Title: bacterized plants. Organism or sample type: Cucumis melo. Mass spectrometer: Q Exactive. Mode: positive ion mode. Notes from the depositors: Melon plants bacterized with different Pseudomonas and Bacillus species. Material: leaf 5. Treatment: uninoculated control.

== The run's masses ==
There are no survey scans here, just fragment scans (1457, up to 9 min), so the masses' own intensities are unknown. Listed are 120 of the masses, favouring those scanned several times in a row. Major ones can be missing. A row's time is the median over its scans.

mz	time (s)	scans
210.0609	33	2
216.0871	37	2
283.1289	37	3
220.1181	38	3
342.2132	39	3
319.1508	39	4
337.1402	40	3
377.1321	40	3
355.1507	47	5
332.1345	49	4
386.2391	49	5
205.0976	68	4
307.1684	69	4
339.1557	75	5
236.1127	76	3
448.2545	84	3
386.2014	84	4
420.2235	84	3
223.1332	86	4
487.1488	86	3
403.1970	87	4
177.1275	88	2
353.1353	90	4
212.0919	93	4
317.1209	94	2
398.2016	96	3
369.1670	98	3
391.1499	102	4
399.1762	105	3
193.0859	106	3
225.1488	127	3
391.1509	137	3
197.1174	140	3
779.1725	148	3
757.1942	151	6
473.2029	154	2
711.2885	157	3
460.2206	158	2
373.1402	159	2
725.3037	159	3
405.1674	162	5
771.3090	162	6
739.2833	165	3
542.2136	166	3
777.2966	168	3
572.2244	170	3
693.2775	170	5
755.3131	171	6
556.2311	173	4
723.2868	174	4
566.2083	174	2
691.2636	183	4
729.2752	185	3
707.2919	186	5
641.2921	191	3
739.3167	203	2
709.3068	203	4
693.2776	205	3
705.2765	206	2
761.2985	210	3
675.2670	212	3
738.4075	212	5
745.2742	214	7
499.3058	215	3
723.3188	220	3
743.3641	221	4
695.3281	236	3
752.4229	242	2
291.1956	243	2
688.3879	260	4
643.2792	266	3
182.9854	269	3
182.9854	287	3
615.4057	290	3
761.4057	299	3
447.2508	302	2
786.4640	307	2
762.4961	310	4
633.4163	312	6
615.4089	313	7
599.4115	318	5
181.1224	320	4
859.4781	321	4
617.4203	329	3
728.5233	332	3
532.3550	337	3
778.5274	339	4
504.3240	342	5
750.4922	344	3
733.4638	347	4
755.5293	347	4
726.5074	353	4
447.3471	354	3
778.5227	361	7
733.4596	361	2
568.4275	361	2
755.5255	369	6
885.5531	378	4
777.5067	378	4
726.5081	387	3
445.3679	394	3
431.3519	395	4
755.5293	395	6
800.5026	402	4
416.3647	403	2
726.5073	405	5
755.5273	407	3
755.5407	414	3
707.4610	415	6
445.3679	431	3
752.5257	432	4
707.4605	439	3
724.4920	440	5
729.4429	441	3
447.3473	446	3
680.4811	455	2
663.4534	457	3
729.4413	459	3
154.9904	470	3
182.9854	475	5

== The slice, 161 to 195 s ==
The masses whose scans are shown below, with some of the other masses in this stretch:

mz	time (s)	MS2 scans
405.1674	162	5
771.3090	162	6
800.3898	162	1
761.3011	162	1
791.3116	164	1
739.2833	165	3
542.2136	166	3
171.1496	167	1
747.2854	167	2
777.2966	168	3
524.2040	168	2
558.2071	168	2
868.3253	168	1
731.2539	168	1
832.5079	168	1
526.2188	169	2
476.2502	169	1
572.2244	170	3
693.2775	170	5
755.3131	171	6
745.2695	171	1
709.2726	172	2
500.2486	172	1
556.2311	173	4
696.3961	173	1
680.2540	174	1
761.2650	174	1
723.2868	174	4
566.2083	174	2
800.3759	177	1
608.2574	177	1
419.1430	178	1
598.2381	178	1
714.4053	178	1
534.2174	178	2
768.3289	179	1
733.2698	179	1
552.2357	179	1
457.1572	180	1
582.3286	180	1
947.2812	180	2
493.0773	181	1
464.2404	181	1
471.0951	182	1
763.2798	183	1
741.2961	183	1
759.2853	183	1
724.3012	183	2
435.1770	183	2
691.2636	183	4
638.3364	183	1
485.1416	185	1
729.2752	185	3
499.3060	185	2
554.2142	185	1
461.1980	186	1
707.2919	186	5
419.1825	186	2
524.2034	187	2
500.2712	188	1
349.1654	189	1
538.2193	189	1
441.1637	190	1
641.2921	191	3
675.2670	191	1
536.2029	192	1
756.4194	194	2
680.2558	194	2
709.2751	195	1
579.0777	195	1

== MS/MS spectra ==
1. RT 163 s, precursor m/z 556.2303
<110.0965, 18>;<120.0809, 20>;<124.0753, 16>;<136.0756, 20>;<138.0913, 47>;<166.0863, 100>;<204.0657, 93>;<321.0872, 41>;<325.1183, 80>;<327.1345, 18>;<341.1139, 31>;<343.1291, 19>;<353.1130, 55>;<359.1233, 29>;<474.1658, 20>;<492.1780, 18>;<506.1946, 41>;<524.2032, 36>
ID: Ion C28H34N3O9+, likely [M+H]+ of C28H33N3O9; structure open.
Assigned peaks:
110.0965 = C7H12N+
120.0809 = C8H10N+
124.0753 = C7H10NO+
136.0756 = C8H10NO+
138.0913 = C8H12NO+
166.0863 = C9H12NO2+
204.0657 = C11H10NO3+
321.0872 = C18H13N2O4+
325.1183 = C18H17N2O4+
327.1345 = C18H19N2O4+
341.1139 = C18H17N2O5+
343.1291 = C18H19N2O5+
353.1130 = C19H17N2O5+
359.1233 = C18H19N2O6+
474.1658 = C26H24N3O6+
524.2032 = C27H30N3O8+ loss of CH4O

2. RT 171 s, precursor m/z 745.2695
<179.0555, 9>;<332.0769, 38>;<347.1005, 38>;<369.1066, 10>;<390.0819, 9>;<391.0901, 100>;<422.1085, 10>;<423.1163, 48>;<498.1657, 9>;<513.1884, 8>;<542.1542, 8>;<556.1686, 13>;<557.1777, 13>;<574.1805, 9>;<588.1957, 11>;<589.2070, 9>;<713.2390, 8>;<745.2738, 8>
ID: Tentative composition C36H42N4NaO12+. Another ion of the same compound would help confirm this.
Assigned peaks:
332.0769 = C16H14NO7+
347.1005 = C18H16N2NaO4+
369.1066 = C17H18N2NaO6+
390.0819 = C18H16NO9+
422.1085 = C19H20NO10+
556.1686 = C28H27N3NaO8+
745.2738 = C36H42N4NaO12+ precursor

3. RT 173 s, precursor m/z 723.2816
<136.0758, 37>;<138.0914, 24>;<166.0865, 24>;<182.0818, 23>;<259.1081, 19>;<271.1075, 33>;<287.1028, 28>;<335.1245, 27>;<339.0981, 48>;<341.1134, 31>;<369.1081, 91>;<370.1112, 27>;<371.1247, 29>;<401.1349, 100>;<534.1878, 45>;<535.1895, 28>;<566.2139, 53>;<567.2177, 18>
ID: By mass alone: 138.0914 C8H12NO+, 136.0758 C8H10NO+. Commonly read as 136.0758 (tyrosine immonium), though other structures fit. No formula scored well. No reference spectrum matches.

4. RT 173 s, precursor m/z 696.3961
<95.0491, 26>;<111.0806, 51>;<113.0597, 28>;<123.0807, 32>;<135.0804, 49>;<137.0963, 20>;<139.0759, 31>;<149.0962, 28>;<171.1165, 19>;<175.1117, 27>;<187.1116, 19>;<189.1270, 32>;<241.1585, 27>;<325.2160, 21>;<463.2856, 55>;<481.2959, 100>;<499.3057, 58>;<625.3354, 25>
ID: Ion C36H58NO12+, likely [M+NH4]+ of C36H54O12; structure open. Class: Steroids and steroid derivatives.
Assigned peaks:
95.0491 = C6H7O+
111.0806 = C7H11O+
113.0597 = C6H9O2+
123.0807 = C8H11O+
135.0804 = C9H11O+
137.0963 = C9H13O+
139.0759 = C8H11O2+
149.0962 = C10H13O+
171.1165 = C13H15+
175.1117 = C12H15O+
187.1116 = C13H15O+
189.1270 = C13H17O+
241.1585 = C17H21O+
325.2160 = C22H29O2+
499.3057 = C30H43O6+
625.3354 = C36H49O9+
Ranked candidates for C36H54O12 [M+NH4]+:
arvenin III, CC(C)(O)C=CC(=O)C(C)(O)C1C(O)CC2(C)C3CC=C4C(CC(OC5OC(CO)C(O)C(O)C5O)C(=O)C4(C)C)C3(C)C(=O)CC12C: 0.12
not listed: 0.88

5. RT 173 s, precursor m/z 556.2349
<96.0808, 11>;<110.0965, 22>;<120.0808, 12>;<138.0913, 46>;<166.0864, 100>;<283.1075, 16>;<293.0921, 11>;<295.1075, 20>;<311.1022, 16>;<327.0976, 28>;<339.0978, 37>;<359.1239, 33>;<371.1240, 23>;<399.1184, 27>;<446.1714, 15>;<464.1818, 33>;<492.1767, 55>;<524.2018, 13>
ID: By mass alone: 138.0913 C8H12NO+, 120.0808 C8H10N+, 110.0965 C7H12N+, 96.0808 C6H10N+. No formula scored well. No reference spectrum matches.

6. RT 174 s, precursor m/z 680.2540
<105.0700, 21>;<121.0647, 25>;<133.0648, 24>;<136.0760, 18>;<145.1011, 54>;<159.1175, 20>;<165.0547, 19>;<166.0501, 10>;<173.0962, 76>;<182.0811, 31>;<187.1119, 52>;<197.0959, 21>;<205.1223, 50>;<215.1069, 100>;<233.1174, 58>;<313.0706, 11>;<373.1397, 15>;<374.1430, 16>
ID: By mass alone: 159.1175 C12H15+, 145.1011 C11H13+, 136.0760 C8H10NO+, 121.0647 C8H9O+, 105.0700 C8H9+. Commonly read as 136.0760 (tyrosine immonium), though other structures fit. Candidate ion formulas, none certain: C32H42NO15+ 0.24; C25H47NO18P+ 0.13. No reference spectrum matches.

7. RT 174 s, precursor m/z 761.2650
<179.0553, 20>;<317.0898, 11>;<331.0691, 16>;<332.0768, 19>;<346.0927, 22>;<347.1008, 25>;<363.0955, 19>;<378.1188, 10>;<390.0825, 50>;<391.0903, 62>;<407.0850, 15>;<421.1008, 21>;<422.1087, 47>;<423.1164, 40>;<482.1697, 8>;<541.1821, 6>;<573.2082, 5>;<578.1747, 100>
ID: Ion formula C37H45O17+; adduct and structure open. A better scan would help confirm this.

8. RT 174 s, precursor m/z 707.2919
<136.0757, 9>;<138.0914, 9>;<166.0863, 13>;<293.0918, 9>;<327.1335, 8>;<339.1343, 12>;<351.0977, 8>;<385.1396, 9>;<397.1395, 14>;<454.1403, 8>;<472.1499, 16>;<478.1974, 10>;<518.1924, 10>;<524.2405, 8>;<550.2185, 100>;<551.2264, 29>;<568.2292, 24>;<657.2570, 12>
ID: Ion C36H43N4O11+, likely [M+H]+ of C36H42N4O11; structure open.
Assigned peaks:
136.0757 = C8H10NO+
138.0914 = C8H12NO+
166.0863 = C9H12NO2+
293.0918 = C17H13N2O3+
327.1335 = C18H19N2O4+
339.1343 = C19H19N2O4+
351.0977 = C19H15N2O5+
385.1396 = C20H21N2O6+
397.1395 = C21H21N2O6+
454.1403 = C26H20N3O5+
472.1499 = C26H22N3O6+
478.1974 = C26H28N3O6+
518.1924 = C28H28N3O7+
524.2405 = C28H34N3O7+
550.2185 = C29H32N3O8+
568.2292 = C29H34N3O9+
657.2570 = C35H37N4O9+

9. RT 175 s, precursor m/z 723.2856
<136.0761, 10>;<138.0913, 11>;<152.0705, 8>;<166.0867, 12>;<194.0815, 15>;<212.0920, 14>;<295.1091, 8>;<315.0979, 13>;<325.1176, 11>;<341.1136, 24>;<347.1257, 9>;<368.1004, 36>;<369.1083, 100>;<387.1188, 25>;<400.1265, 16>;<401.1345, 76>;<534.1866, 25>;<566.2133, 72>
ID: By mass alone: 166.0867 C9H12NO2+, 152.0705 C8H10NO2+, 138.0913 C8H12NO+, 136.0761 C8H10NO+. No formula scored well. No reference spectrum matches.

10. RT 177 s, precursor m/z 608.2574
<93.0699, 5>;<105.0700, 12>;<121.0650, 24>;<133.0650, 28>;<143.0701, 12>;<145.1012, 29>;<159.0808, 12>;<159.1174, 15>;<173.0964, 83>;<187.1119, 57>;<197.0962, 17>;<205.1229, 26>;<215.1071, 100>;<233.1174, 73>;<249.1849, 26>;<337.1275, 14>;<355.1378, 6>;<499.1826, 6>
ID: Tentative composition C26H42NO15+.
Assigned peaks:
93.0699 = C7H9+
105.0700 = C8H9+
121.0650 = C8H9O+
133.0650 = C9H9O+
143.0701 = C7H11O3+
145.1012 = C11H13+
159.0808 = C11H11O+
159.1174 = C12H15+
173.0964 = C12H13O+
187.1119 = C13H15O+
197.0962 = C14H13O+
205.1229 = C13H17O2+
215.1071 = C14H15O2+
233.1174 = C14H17O3+
249.1849 = C16H25O2+
337.1275 = C17H21O7+
355.1378 = C17H23O8+
499.1826 = C23H31O12+

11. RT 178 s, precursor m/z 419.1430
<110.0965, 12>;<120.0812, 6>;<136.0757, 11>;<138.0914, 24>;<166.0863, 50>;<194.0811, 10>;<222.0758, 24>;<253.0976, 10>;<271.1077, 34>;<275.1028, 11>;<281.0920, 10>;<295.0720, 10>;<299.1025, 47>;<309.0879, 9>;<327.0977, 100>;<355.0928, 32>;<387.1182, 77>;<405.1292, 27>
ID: Tentative composition C20H23N2O8+.
Assigned peaks:
110.0965 = C7H12N+
120.0812 = C8H10N+
136.0757 = C8H10NO+
138.0914 = C8H12NO+
166.0863 = C9H12NO2+
194.0811 = C10H12NO3+
222.0758 = C11H12NO4+
253.0976 = C15H13N2O2+
271.1077 = C15H15N2O3+
275.1028 = C14H15N2O4+
281.0920 = C16H13N2O3+
299.1025 = C16H15N2O4+
309.0879 = C17H13N2O4+
327.0977 = C17H15N2O5+ loss of C3H8O3
355.0928 = C18H15N2O6+
387.1182 = C19H19N2O7+ loss of CH4O
405.1292 = C19H21N2O8+ loss of CH2

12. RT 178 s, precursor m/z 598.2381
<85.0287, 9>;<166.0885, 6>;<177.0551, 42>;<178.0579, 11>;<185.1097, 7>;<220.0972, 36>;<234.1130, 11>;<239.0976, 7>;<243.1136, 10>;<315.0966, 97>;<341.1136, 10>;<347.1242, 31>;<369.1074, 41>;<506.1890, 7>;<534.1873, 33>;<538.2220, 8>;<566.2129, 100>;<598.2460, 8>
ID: Neutral losses: CH4O to 566.2129. By mass alone: 85.0287 C4H5O2+. Candidate ion formulas, none certain: C26H42NNaO11P+ 0.09. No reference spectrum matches.

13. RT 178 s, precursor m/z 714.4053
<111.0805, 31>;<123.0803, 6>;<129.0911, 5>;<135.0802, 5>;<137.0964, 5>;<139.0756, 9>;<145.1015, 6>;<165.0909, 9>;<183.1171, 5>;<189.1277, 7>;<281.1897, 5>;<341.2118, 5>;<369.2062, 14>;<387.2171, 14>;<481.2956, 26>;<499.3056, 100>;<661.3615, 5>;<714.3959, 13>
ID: Ion formula C36H60NO13+; adduct and structure open. Some main peaks are unassigned, so the spectrum may be mixed.

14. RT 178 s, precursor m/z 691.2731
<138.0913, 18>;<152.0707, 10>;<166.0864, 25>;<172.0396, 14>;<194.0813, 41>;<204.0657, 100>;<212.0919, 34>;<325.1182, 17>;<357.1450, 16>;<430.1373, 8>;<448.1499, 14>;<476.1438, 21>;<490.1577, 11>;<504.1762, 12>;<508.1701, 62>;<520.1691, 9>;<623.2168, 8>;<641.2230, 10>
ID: By mass alone: 152.0707 C8H10NO2+, 138.0913 C8H12NO+. No formula scored well. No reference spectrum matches.

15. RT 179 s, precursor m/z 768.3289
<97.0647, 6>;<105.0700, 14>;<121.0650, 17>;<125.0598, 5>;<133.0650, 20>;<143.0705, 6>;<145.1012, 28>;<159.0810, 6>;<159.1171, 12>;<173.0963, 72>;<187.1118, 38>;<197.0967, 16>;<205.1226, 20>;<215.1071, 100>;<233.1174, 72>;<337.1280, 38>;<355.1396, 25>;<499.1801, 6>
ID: By mass alone: 159.1171 C12H15+, 145.1012 C11H13+, 143.0705 C7H11O3+, 125.0598 C7H9O2+, 121.0650 C8H9O+, 105.0700 C8H9+, 97.0647 C6H9O+. No formula scored well. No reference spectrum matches.

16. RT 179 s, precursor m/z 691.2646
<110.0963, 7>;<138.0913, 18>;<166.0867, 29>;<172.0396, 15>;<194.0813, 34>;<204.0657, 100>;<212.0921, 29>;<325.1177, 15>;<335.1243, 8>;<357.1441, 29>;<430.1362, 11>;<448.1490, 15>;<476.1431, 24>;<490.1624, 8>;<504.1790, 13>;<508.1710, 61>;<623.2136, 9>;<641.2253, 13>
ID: By mass alone: 166.0867 C9H12NO2+, 138.0913 C8H12NO+, 110.0963 C7H12N+. No formula scored well. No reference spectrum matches.

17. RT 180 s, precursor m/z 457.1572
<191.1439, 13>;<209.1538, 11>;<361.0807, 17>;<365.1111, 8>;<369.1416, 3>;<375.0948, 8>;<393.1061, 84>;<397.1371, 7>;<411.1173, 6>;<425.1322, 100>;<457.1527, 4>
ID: Ion C21H26N2NaO8+, likely [M+Na]+ of C21H26N2O8; structure open. Another ion of the same compound would help confirm this.
Assigned peaks:
191.1439 = C13H19O+
209.1538 = C13H21O2+
365.1111 = C18H18N2NaO5+ loss of C3H8O3
397.1371 = C19H22N2NaO6+ loss of C2H4O2
411.1173 = C19H20N2NaO7+ loss of C2H6O
425.1322 = C20H22N2NaO7+ loss of CH4O

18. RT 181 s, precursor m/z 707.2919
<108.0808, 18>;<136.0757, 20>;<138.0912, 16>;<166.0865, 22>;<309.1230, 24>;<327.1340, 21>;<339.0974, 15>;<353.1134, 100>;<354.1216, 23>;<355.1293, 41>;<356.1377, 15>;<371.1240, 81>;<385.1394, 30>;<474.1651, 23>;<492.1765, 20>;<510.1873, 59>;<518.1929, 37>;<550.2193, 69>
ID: Tentative composition C36H43N4O11+. A better scan would help confirm this.
Assigned peaks:
108.0808 = C7H10N+
136.0757 = C8H10NO+
138.0912 = C8H12NO+
166.0865 = C9H12NO2+
309.1230 = C18H17N2O3+
327.1340 = C18H19N2O4+
339.0974 = C18H15N2O5+
353.1134 = C19H17N2O5+
354.1216 = C19H18N2O5+•
355.1293 = C19H19N2O5+
356.1377 = C19H20N2O5+•
371.1240 = C19H19N2O6+
385.1394 = C20H21N2O6+
474.1651 = C26H24N3O6+
492.1765 = C26H26N3O7+
510.1873 = C26H28N3O8+
518.1929 = C28H28N3O7+
550.2193 = C29H32N3O8+

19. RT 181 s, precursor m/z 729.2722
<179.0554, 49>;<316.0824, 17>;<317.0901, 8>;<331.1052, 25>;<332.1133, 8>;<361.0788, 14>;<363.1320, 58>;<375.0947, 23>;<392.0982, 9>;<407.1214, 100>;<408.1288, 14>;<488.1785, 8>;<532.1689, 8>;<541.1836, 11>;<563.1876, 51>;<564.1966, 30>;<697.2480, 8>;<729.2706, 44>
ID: Comes out with scan 8, and together they fit one molecule, C36H42N4O11, as [M+H]+ there and [M+Na]+ here. From this scan alone: Candidate ion formulas, none certain: C32H45N2O17+ 0.16. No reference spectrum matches.

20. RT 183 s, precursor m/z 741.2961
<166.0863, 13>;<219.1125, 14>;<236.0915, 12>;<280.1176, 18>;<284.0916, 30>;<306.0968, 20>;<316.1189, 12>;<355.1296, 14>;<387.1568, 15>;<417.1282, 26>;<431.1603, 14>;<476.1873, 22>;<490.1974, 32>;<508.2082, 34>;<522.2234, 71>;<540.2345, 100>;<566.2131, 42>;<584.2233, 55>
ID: No formula scored well. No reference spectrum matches.

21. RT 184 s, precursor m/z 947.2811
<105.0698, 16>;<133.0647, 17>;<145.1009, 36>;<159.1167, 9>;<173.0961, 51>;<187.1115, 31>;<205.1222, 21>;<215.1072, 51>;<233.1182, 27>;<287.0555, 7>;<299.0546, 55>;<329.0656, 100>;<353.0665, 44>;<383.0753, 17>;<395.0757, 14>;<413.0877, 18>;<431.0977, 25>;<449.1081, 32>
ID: By mass alone: 159.1167 C12H15+, 145.1009 C11H13+, 105.0698 C8H9+. No formula scored well. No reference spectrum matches.

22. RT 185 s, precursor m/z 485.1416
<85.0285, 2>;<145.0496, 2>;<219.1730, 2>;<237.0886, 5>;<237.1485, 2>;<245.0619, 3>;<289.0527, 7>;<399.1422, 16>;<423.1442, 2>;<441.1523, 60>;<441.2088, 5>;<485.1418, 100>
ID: Ion C23H26NaO10+, likely [M+Na]+ of C23H26O10; structure open.
Assigned peaks:
237.0886 = C14H14NaO2+
237.1485 = C14H21O3+
289.0527 = C9H14NaO9+
399.1422 = C20H24NaO7+ loss of C3H2O3
441.1523 = C22H26NaO8+ loss of CO2
485.1418 = C23H26NaO10+ precursor

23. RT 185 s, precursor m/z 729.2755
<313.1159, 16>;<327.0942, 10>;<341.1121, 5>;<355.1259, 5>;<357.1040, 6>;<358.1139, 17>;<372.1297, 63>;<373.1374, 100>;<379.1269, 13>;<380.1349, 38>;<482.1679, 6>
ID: Elutes with scan 8, and the two masses fit one molecule, C36H42N4O11, as [M+H]+ there and [M+Na]+ here. So this ion is probably C36H42N4NaO11+.
Assigned peaks:
313.1159 = C15H18N2NaO4+
357.1040 = C13H17N4O8+
358.1139 = C15H20NO9+
372.1297 = C16H22NO9+
373.1374 = C17H22N2NaO6+
379.1269 = C19H20N2NaO5+
380.1349 = C18H22NO8+

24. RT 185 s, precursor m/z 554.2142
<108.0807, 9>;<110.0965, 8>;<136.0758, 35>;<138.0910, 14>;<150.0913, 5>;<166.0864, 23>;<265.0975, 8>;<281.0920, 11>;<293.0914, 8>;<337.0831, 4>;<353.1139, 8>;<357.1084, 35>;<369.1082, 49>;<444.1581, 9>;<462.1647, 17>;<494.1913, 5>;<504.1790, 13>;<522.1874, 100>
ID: Ion C28H32N3O9+, likely [M+H]+ of C28H31N3O9; structure open.
Assigned peaks:
108.0807 = C7H10N+
110.0965 = C7H12N+
136.0758 = C8H10NO+
138.0910 = C8H12NO+
150.0913 = C9H12NO+
166.0864 = C9H12NO2+
265.0975 = C16H13N2O2+
281.0920 = C16H13N2O3+
293.0914 = C17H13N2O3+
337.0831 = C18H13N2O5+
353.1139 = C19H17N2O5+
357.1084 = C18H17N2O6+
369.1082 = C19H17N2O6+
462.1647 = C25H24N3O6+ loss of C3H8O3
494.1913 = C26H28N3O7+ loss of C2H4O2
522.1874 = C27H28N3O8+ loss of CH4O

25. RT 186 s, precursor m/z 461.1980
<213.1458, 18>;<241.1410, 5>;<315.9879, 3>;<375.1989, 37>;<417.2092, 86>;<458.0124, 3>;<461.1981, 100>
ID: Tentative composition C19H34NaO11+.
Assigned peaks:
213.1458 = C10H22NaO3+
241.1410 = C11H22NaO4+
375.1989 = C16H32NaO8+ loss of C3H2O3
417.2092 = C18H34NaO9+ loss of CO2
461.1981 = C19H34NaO11+ precursor

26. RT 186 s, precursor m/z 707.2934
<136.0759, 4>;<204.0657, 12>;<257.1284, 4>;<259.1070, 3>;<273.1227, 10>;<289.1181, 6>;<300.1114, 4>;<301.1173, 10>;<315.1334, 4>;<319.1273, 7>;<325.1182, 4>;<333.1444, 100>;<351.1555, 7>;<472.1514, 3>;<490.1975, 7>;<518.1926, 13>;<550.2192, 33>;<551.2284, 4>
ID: Ion C36H43N4O11+, likely [M+H]+ of C36H42N4O11; structure open. A better scan would help confirm this.
Assigned peaks:
204.0657 = C11H10NO3+
257.1284 = C15H17N2O2+
273.1227 = C15H17N2O3+
289.1181 = C15H17N2O4+
301.1173 = C16H17N2O4+
315.1334 = C17H19N2O4+
325.1182 = C18H17N2O4+
333.1444 = C17H21N2O5+
351.1555 = C17H23N2O6+
490.1975 = C27H28N3O6+
518.1926 = C28H28N3O7+
550.2192 = C29H32N3O8+

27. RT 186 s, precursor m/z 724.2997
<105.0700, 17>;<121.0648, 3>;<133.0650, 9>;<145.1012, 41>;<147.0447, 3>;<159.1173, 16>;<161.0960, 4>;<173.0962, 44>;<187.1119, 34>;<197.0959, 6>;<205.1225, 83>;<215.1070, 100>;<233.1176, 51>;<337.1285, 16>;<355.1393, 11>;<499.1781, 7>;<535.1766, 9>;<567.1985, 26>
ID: Tentative composition C31H50NO18+.
Assigned peaks:
105.0700 = C8H9+
133.0650 = C9H9O+
145.1012 = C11H13+
159.1173 = C12H15+
173.0962 = C12H13O+
187.1119 = C13H15O+
197.0959 = C14H13O+
205.1225 = C13H17O2+
215.1070 = C14H15O2+
233.1176 = C14H17O3+
337.1285 = C17H21O7+
355.1393 = C17H23O8+

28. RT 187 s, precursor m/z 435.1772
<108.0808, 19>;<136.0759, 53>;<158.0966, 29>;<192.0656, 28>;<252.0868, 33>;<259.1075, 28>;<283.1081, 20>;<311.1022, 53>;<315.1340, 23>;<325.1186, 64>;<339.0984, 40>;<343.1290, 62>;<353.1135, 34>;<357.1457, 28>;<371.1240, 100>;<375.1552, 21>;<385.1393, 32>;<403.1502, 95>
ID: Tentative composition C21H27N2O8+.
Assigned peaks:
108.0808 = C7H10N+
136.0759 = C8H10NO+
158.0966 = C11H12N+
192.0656 = C10H10NO3+
252.0868 = C12H14NO5+
259.1075 = C14H15N2O3+
283.1081 = C16H15N2O3+
315.1340 = C17H19N2O4+
325.1186 = C18H17N2O4+
339.0984 = C18H15N2O5+
343.1290 = C18H19N2O5+ loss of C3H8O3
353.1135 = C19H17N2O5+
357.1457 = C19H21N2O5+ loss of C2H6O3
371.1240 = C19H19N2O6+
375.1552 = C19H23N2O6+ loss of C2H4O2
385.1393 = C20H21N2O6+
403.1502 = C20H23N2O7+ loss of CH4O

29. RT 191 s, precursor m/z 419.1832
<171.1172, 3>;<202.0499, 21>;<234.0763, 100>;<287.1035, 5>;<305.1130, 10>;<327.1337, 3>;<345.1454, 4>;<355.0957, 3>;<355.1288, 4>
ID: Candidate ion formulas, none certain: C21H27N2O7+ 0.11. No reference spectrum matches.

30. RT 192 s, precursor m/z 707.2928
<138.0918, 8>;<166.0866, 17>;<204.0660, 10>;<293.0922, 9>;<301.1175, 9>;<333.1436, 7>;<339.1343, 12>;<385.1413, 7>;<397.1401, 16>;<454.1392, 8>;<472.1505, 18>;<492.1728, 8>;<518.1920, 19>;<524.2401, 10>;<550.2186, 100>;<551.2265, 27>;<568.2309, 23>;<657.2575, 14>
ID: Ion C36H43N4O11+, likely [M+H]+ of C36H42N4O11; structure open.
Assigned peaks:
138.0918 = C8H12NO+
166.0866 = C9H12NO2+
204.0660 = C11H10NO3+
293.0922 = C17H13N2O3+
301.1175 = C16H17N2O4+
333.1436 = C17H21N2O5+
339.1343 = C19H19N2O4+
397.1401 = C21H21N2O6+
454.1392 = C26H20N3O5+
472.1505 = C26H22N3O6+
518.1920 = C28H28N3O7+
524.2401 = C28H34N3O7+
550.2186 = C29H32N3O8+
657.2575 = C35H37N4O9+

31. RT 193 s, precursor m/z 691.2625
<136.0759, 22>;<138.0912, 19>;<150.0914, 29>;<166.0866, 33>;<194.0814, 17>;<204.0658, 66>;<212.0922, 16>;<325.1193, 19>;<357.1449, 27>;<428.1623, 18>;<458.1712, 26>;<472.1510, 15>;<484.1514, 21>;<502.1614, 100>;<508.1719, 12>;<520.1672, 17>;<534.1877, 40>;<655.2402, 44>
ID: Neutral losses: 2 H2O to 655.2402. By mass alone: 166.0866 C9H12NO2+, 150.0914 C9H12NO+, 138.0912 C8H12NO+, 136.0759 C8H10NO+. Commonly read as 136.0759 (tyrosine immonium), though other structures fit. No formula scored well. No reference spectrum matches.

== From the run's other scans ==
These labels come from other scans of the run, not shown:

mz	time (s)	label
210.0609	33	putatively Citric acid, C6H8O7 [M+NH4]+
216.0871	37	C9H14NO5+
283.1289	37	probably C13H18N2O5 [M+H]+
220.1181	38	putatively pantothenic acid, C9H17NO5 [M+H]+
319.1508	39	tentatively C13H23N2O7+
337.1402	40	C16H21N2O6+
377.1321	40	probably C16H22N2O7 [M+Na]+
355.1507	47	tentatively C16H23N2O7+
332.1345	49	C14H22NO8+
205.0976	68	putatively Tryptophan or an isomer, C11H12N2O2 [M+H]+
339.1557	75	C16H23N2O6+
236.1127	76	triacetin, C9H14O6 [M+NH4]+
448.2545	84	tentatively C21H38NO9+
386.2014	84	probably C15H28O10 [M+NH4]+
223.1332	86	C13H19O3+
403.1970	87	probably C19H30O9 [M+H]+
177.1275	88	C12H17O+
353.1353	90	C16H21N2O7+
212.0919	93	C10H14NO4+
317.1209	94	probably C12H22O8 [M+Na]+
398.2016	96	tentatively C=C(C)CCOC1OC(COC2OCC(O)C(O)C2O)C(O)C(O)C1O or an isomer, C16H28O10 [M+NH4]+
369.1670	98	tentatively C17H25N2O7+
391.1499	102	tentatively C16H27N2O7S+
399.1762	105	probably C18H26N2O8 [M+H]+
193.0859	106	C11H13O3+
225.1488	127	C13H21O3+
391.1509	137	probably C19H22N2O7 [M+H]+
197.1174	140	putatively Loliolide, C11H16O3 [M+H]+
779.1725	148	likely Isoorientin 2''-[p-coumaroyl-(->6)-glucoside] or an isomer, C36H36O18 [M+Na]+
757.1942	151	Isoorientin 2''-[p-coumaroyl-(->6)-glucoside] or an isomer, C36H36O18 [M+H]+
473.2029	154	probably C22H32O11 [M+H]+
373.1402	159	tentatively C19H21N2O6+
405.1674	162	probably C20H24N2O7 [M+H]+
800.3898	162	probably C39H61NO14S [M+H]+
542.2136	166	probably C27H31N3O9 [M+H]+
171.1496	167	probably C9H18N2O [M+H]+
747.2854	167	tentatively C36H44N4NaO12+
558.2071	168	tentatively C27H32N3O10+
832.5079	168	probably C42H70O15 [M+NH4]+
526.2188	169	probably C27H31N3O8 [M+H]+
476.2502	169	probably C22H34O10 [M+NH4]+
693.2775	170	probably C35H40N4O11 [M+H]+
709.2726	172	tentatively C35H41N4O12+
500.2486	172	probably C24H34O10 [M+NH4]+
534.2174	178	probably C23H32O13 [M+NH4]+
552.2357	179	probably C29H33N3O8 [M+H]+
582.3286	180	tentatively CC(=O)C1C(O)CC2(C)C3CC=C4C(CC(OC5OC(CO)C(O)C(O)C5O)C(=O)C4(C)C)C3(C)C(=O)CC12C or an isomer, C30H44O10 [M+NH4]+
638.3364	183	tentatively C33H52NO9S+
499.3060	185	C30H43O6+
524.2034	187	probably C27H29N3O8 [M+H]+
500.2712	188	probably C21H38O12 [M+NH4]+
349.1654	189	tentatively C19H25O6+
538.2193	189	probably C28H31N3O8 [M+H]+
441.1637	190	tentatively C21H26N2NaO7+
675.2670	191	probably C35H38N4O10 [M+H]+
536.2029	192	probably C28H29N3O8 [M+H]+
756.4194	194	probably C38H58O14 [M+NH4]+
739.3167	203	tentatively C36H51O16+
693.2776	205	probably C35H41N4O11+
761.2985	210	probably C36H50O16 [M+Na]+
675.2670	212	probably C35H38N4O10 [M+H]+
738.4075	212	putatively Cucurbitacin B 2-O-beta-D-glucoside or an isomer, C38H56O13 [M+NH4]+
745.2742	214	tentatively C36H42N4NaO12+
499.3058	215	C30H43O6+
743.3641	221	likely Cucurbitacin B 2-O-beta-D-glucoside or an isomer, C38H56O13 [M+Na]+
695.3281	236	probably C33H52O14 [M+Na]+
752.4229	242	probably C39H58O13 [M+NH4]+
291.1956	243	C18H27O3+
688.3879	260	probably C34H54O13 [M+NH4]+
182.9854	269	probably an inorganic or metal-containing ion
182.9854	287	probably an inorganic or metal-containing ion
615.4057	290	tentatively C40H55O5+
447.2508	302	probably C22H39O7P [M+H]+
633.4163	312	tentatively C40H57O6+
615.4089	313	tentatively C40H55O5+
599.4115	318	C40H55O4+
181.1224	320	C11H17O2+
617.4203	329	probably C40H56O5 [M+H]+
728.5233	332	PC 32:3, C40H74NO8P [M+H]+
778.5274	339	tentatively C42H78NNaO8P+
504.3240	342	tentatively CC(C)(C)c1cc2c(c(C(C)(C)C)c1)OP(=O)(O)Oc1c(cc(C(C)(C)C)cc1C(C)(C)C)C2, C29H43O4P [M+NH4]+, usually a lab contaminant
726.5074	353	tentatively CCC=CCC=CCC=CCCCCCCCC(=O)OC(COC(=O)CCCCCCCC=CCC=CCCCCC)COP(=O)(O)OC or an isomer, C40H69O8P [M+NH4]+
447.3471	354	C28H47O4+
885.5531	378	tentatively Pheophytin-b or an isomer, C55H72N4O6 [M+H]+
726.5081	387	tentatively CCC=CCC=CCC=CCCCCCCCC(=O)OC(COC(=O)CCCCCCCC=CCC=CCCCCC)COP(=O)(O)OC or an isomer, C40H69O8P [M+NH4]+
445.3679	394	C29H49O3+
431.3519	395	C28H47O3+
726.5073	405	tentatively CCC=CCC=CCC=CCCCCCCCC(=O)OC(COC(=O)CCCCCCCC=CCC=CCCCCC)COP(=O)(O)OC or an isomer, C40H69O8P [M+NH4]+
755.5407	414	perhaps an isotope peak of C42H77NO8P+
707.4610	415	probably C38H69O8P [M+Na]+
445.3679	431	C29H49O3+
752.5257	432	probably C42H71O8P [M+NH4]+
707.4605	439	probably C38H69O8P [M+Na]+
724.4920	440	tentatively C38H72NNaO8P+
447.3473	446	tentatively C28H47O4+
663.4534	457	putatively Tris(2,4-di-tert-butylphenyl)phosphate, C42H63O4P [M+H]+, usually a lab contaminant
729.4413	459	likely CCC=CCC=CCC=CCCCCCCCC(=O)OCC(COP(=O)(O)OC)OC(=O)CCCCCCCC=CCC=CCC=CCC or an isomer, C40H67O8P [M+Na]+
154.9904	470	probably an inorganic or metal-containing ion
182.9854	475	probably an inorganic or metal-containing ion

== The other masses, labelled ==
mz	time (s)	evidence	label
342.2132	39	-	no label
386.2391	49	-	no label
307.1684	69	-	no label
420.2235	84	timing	probably [M+NH4]+ of the molecule that gives 403.1970 (C19H30O9)
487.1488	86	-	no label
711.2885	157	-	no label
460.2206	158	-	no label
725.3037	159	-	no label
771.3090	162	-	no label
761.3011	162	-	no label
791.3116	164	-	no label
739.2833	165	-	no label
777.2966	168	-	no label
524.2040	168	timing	probably [M+H-H2O]+ of the molecule that gives 542.2136 (C27H31N3O9)
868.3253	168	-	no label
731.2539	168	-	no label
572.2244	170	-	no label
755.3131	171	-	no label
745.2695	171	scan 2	tentatively C36H42N4NaO12+
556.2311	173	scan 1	probably C28H33N3O9 [M+H]+
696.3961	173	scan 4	probably C36H54O12 [M+NH4]+
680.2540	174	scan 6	no label
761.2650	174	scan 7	probably C37H45O17+
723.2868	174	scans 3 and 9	no label
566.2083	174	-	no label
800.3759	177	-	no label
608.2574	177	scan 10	tentatively C26H42NO15+
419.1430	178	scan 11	tentatively C20H23N2O8+
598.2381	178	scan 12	no label
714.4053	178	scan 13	probably C36H60NO13+ (the spectrum may be mixed)
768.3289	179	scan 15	no label
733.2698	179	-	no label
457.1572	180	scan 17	probably C21H26N2O8 [M+Na]+
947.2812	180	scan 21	no label
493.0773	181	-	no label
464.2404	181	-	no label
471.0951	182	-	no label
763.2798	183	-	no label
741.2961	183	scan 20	no label
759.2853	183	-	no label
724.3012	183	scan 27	tentatively C31H50NO18+
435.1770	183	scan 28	tentatively C21H27N2O8+
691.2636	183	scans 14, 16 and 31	no label
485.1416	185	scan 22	probably C23H26O10 [M+Na]+
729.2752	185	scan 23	tentatively C36H42N4NaO11+
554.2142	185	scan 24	probably C28H31N3O9 [M+H]+
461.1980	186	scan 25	tentatively C19H34NaO11+
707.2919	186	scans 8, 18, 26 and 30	probably C36H42N4O11 [M+H]+
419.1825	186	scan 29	no label
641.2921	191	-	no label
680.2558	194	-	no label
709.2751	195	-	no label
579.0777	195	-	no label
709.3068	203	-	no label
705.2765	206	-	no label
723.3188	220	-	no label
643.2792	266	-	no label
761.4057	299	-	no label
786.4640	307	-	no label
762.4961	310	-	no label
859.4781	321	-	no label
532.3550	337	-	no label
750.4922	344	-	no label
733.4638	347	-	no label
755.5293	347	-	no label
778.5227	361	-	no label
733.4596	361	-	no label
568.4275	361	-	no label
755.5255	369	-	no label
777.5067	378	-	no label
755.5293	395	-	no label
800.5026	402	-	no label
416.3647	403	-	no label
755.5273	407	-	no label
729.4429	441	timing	probably [M+2Na-H]+ of the molecule that gives 707.4605 (C38H69O8P)
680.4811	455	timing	probably [M+NH4]+ of the molecule that gives 663.4534 (putatively Tris(2,4-di-tert-butylphenyl)phosphate), usually a lab contaminant

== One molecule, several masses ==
- At 87 s, 2 masses probably come from one molecule, C19H30O9: 403.1970 [M+H]+ and 420.2235 [M+NH4]+.
- At 166 s, 2 masses probably come from one molecule, C27H31N3O9: 542.2136 [M+H]+ and 524.2040 [M+H-H2O]+.
- At 439 s, 2 masses probably come from one molecule, C38H69O8P: 707.4605 [M+Na]+ and 729.4429 [M+2Na-H]+.
- At 457 s, 2 masses probably come from one molecule, putatively Tris(2,4-di-tert-butylphenyl)phosphate (C42H63O4P), usually a lab contaminant: 663.4534 [M+H]+ and 680.4811 [M+NH4]+.